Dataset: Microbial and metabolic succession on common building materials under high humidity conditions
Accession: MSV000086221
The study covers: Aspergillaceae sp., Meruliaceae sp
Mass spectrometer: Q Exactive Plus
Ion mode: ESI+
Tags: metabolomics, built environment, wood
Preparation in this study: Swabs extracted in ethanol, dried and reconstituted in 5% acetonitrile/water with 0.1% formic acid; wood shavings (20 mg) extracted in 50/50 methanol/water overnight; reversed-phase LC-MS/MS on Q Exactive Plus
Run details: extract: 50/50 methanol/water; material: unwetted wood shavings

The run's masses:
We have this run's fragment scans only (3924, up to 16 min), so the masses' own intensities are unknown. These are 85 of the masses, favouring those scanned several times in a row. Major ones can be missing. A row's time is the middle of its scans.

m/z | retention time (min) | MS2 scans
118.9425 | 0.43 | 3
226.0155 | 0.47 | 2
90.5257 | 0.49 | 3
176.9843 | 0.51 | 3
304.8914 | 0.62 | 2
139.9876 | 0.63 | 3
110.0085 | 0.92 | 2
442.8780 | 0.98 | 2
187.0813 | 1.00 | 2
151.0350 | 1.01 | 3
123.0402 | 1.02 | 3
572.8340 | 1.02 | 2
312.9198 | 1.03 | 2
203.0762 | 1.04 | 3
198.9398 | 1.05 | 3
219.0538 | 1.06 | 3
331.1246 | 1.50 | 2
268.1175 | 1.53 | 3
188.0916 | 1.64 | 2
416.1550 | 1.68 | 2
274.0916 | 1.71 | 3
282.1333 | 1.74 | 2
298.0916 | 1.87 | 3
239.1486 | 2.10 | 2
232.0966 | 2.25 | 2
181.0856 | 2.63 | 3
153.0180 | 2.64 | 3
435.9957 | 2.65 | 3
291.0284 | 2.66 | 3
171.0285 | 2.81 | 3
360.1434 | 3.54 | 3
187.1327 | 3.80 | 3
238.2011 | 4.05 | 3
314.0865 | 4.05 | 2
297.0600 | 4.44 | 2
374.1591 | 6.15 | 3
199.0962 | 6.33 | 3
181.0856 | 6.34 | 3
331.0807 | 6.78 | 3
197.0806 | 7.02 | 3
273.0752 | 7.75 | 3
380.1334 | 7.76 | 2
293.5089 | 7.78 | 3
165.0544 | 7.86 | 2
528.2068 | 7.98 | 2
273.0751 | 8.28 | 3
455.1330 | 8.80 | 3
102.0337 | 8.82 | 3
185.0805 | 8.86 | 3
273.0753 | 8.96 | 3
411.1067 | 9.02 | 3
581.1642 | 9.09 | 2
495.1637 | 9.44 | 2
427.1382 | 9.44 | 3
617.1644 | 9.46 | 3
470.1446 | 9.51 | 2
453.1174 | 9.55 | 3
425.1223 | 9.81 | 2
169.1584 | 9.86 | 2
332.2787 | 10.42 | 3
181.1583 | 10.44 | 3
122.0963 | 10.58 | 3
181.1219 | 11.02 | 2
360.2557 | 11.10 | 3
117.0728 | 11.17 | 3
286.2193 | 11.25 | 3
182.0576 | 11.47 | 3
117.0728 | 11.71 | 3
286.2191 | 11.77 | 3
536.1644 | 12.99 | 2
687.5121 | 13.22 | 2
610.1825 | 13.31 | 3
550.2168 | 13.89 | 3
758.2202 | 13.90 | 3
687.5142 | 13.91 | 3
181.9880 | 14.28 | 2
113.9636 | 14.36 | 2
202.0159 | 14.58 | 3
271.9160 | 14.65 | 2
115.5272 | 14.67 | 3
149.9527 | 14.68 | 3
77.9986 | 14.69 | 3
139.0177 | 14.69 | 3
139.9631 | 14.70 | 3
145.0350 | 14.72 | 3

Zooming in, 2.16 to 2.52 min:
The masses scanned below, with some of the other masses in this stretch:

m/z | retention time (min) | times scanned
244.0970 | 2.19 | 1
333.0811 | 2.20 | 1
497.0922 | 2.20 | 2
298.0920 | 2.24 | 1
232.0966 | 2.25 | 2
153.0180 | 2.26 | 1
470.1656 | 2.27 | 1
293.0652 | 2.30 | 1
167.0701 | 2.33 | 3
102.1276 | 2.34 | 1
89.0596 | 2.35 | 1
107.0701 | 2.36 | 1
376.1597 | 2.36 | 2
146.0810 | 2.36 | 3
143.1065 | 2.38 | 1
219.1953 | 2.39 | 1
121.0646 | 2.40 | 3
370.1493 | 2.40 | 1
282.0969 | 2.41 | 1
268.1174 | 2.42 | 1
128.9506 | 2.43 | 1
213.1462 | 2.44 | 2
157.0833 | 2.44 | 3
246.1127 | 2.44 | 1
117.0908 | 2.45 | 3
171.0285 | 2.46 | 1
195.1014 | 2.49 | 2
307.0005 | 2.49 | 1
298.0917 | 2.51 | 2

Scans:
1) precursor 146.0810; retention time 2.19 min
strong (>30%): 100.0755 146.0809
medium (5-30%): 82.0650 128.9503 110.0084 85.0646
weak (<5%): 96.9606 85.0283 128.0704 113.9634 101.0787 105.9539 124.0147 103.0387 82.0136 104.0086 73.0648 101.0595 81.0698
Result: C6H12NO3+; most likely C6H11NO3 as [M+H]+. No structure assigned. Class: Carboxylic acids and derivatives.
Assigned peaks: 146.0809: C6H12NO3+ precursor; 128.0704: C6H10NO2+ (H2O lost); 100.0755: C5H10NO+ (CH2O2 lost); 85.0646: C5H9O+ (CH3NO2 lost); 85.0283: C4H5O2+ (C2H7NO lost); 82.0650: C5H8N+ (CH2O2 + H2O lost)
Candidates for C6H11NO3 [M+H]+, with the chance of each: 7% CN1CC(O)CC1C(=O)O; 6% O=C(O)C1CCC(O)CN1; 87% something else

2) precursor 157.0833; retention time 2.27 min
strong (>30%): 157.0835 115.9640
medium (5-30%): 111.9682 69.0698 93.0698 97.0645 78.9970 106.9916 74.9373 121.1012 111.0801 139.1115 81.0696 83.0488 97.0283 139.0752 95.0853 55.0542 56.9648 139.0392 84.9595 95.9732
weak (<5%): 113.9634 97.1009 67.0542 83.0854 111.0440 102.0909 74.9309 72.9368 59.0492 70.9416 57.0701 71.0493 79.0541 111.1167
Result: Best ion formula, uncertain: C6H14NaO3+. A better scan would help confirm this.

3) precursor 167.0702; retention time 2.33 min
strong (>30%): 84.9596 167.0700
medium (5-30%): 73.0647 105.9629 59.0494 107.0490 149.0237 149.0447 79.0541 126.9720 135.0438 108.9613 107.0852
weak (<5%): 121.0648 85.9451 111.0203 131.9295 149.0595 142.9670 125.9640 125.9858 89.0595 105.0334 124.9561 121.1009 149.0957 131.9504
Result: C9H11O3+; most likely C9H10O3 as [M+H]+. No structure assigned. Much of the strong signal is not assigned to this ion.

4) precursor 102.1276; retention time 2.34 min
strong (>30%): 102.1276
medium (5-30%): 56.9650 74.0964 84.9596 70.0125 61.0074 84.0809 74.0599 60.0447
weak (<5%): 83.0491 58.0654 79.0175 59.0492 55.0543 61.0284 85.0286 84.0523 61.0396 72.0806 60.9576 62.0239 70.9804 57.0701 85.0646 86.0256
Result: The ion is C6H16N+.

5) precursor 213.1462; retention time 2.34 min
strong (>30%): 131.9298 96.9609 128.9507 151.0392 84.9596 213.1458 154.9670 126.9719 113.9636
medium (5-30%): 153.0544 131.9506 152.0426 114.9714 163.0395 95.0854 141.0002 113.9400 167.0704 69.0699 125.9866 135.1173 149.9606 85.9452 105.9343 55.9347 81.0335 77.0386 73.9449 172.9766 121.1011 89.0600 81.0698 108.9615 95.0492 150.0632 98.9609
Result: Best ion formula, uncertain: C10H22NaO3+. Another ion of the same compound would help confirm this. Much of the strong signal is not assigned to this ion.

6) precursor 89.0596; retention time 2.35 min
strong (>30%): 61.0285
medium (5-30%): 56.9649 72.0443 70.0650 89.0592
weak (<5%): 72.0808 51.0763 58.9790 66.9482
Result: Precursor loses C2H4 to 61.0285. Low-mass fragments fit 61.0285 C2H5O2+. No formula scored well. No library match.

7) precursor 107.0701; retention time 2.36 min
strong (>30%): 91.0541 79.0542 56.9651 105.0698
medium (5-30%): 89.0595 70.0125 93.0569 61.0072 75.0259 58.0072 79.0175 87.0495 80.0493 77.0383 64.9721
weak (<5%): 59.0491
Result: The ion is C4H11O3+. Much of the strong signal is not assigned to this ion.

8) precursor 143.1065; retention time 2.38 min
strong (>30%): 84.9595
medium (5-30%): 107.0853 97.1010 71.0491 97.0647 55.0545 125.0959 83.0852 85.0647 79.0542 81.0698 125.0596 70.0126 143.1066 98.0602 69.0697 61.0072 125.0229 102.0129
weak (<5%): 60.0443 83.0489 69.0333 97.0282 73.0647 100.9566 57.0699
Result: C8H15O2+; most likely C8H14O2 as [M+H]+. No structure assigned.
Assigned peaks: 143.1066: C8H15O2+ precursor; 125.0959: C8H13O+ (H2O lost); 107.0853: C8H11+ (2 H2O lost); 97.1010: C7H13+ (CH2O2 lost); 97.0647: C6H9O+ (C2H6O lost); 85.0647: C5H9O+ (C3H6O lost); 83.0852: C6H11+ (C2H4O2 lost); 83.0489: C5H7O+ (C3H8O lost); 81.0698: C6H9+ (C2H6O2 lost); 79.0542: C6H7+; 71.0491: C4H7O+ (C4H8O lost); 69.0697: C5H9+ (C3H6O2 lost); 69.0333: C4H5O+ (C4H10O lost); 55.0545: C4H7+ (C4H8O2 lost)

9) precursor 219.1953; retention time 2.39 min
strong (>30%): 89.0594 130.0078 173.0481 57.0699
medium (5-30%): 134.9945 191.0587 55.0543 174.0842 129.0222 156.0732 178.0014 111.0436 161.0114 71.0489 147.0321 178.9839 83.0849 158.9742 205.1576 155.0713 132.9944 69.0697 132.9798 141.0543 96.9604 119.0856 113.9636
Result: C12H27O3+; most likely C12H26O3 as [M+H]+. No structure assigned.

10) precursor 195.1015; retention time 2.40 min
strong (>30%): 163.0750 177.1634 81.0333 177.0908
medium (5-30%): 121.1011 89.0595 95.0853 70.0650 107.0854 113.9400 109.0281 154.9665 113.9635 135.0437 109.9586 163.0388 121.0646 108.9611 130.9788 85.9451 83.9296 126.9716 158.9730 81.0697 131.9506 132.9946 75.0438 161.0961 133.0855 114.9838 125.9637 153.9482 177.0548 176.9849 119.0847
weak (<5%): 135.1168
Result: Precursor loses H2O to 177.0908, CH4O to 163.0750, C2H2O3 to 121.1011. Low-mass fragments fit 121.1011 C9H13+, 121.0646 C8H9O+, 119.0847 C9H11+, 109.0281 C6H5O2+, 107.0854 C8H11+, 95.0853 C7H11+, 89.0595 C4H9O2+, 81.0697 C6H9+, 81.0333 C5H5O+, 75.0438 C3H7O2+, 70.0650 C4H8N+. Often a marker: 89.0595 (polyethylene glycol unit), 70.0650 (proline immonium); isomers are possible. No formula scored well. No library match.

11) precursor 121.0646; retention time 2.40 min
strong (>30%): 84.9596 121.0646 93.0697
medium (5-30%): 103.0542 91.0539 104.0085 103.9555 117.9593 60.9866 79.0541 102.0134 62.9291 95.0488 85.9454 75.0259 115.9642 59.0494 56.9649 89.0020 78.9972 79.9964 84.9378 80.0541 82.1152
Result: The ion is C8H9O+. A better scan would help confirm this.

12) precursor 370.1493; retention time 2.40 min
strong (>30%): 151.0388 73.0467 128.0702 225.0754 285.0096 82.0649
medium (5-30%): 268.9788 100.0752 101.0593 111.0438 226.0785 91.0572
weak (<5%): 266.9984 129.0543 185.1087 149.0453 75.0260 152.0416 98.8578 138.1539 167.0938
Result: Best ion formula, uncertain: C17H24NO8+.
Assigned peaks: 225.0754: C11H13O5+ (C6H11NO3 lost); 151.0388: C8H7O3+; 129.0543: C6H9O3+; 128.0702: C6H10NO2+; 111.0438: C6H7O2+; 101.0593: C5H9O2+; 100.0752: C5H10NO+; 82.0649: C5H8N+

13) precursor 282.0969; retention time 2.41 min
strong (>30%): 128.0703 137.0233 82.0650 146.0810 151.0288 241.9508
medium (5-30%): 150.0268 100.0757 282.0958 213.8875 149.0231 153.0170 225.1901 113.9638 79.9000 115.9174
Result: Best ion formula, uncertain: C13H16NO6+.
Assigned peaks: 282.0958: C13H16NO6+ precursor; 153.0170: C7H5O4+ (C6H11NO2 lost); 149.0231: C8H5O3+ (C5H11NO3 lost); 146.0810: C6H12NO3+ (C7H4O3 lost); 137.0233: C7H5O3+ (C6H11NO3 lost); 128.0703: C6H10NO2+ (C7H6O4 lost); 100.0757: C5H10NO+ (C8H6O5 lost); 82.0650: C5H8N+

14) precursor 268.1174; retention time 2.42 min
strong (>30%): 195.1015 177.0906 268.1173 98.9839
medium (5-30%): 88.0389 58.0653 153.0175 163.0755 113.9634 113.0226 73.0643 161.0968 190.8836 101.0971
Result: Best ion formula, uncertain: C13H18NO5+. Another ion of the same compound would help confirm this.
Assigned peaks: 268.1173: C13H18NO5+ precursor; 195.1015: C11H15O3+ (C2H3NO2 lost); 177.0906: C11H13O2+ (C2H5NO3 lost); 163.0755: C10H11O2+ (C3H7NO3 lost); 161.0968: C11H13O+ (C2H5NO4 lost); 153.0175: C7H5O4+ (C6H13NO lost); 113.0226: C5H5O3+ (C8H13NO2 lost); 88.0389: C3H6NO2+ (C10H12O3 lost); 73.0643: C4H9O+ (C9H9NO4 lost); 58.0653: C3H8N+

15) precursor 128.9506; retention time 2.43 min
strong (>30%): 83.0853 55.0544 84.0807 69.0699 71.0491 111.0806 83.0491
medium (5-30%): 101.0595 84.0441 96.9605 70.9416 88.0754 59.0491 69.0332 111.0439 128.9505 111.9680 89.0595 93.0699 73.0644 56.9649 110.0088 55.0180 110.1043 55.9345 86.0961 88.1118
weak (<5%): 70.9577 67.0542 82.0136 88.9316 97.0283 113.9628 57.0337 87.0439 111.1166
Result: No formula scored well. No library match.

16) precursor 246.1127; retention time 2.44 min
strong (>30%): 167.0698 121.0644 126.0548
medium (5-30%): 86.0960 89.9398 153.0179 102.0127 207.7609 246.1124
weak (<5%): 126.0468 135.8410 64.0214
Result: Best ion formula, uncertain: C14H16NO3+.
Assigned peaks: 246.1124: C14H16NO3+ precursor; 167.0698: C9H11O3+ (C5H5N lost); 126.0548: C6H8NO2+ (C8H8O lost); 121.0644: C8H9O+ (C6H7NO2 lost)

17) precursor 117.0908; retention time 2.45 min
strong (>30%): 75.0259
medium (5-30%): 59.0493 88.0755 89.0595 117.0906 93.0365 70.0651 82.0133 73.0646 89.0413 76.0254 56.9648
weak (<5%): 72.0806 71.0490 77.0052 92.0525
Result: The ion is C6H13O2+. A better scan would help confirm this. Much of the strong signal is not assigned to this ion.

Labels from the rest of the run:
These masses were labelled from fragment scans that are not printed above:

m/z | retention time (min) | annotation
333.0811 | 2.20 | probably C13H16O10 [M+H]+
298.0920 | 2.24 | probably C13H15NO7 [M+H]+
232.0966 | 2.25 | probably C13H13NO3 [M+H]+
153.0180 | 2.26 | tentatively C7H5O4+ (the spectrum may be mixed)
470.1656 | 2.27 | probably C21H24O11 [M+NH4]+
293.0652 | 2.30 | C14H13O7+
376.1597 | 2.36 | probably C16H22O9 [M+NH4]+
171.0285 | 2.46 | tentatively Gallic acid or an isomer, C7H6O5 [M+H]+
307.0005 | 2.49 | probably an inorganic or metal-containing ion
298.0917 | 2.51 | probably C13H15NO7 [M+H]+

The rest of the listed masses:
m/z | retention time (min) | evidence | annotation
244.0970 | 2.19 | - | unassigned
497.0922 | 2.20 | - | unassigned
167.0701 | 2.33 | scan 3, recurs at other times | probably C9H10O3 [M+H]+ (the spectrum may be mixed) (perhaps background, or a peak's tail)
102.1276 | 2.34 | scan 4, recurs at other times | probably C6H16N+ (perhaps background, or a peak's tail)
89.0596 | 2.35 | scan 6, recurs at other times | unassigned (perhaps background, or a peak's tail)
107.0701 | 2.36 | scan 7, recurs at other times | probably C4H11O3+ (the spectrum may be mixed) (perhaps background, or a peak's tail)
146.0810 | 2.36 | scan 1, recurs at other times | probably C6H11NO3 [M+H]+ (perhaps background, or a peak's tail)
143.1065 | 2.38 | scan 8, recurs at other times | probably C8H14O2 [M+H]+ (perhaps background, or a peak's tail)
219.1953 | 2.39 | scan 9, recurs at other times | probably C12H26O3 [M+H]+ (perhaps background, or a peak's tail)
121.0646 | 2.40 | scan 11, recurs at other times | probably C8H9O+ (perhaps background, or a peak's tail)
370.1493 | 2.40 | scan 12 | tentatively C17H24NO8+
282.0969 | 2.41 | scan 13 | tentatively C13H16NO6+
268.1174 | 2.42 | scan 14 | tentatively C13H18NO5+
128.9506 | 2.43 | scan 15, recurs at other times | unassigned (perhaps background, or a peak's tail)
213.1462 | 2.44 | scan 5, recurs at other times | tentatively C10H22NaO3+ (the spectrum may be mixed) (perhaps background, or a peak's tail)
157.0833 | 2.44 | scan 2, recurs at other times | tentatively C6H14NaO3+ (perhaps background, or a peak's tail)
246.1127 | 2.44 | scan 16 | tentatively C14H16NO3+
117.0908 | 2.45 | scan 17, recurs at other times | probably C6H13O2+ (the spectrum may be mixed) (perhaps background, or a peak's tail)
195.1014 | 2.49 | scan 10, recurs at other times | unassigned (perhaps background, or a peak's tail)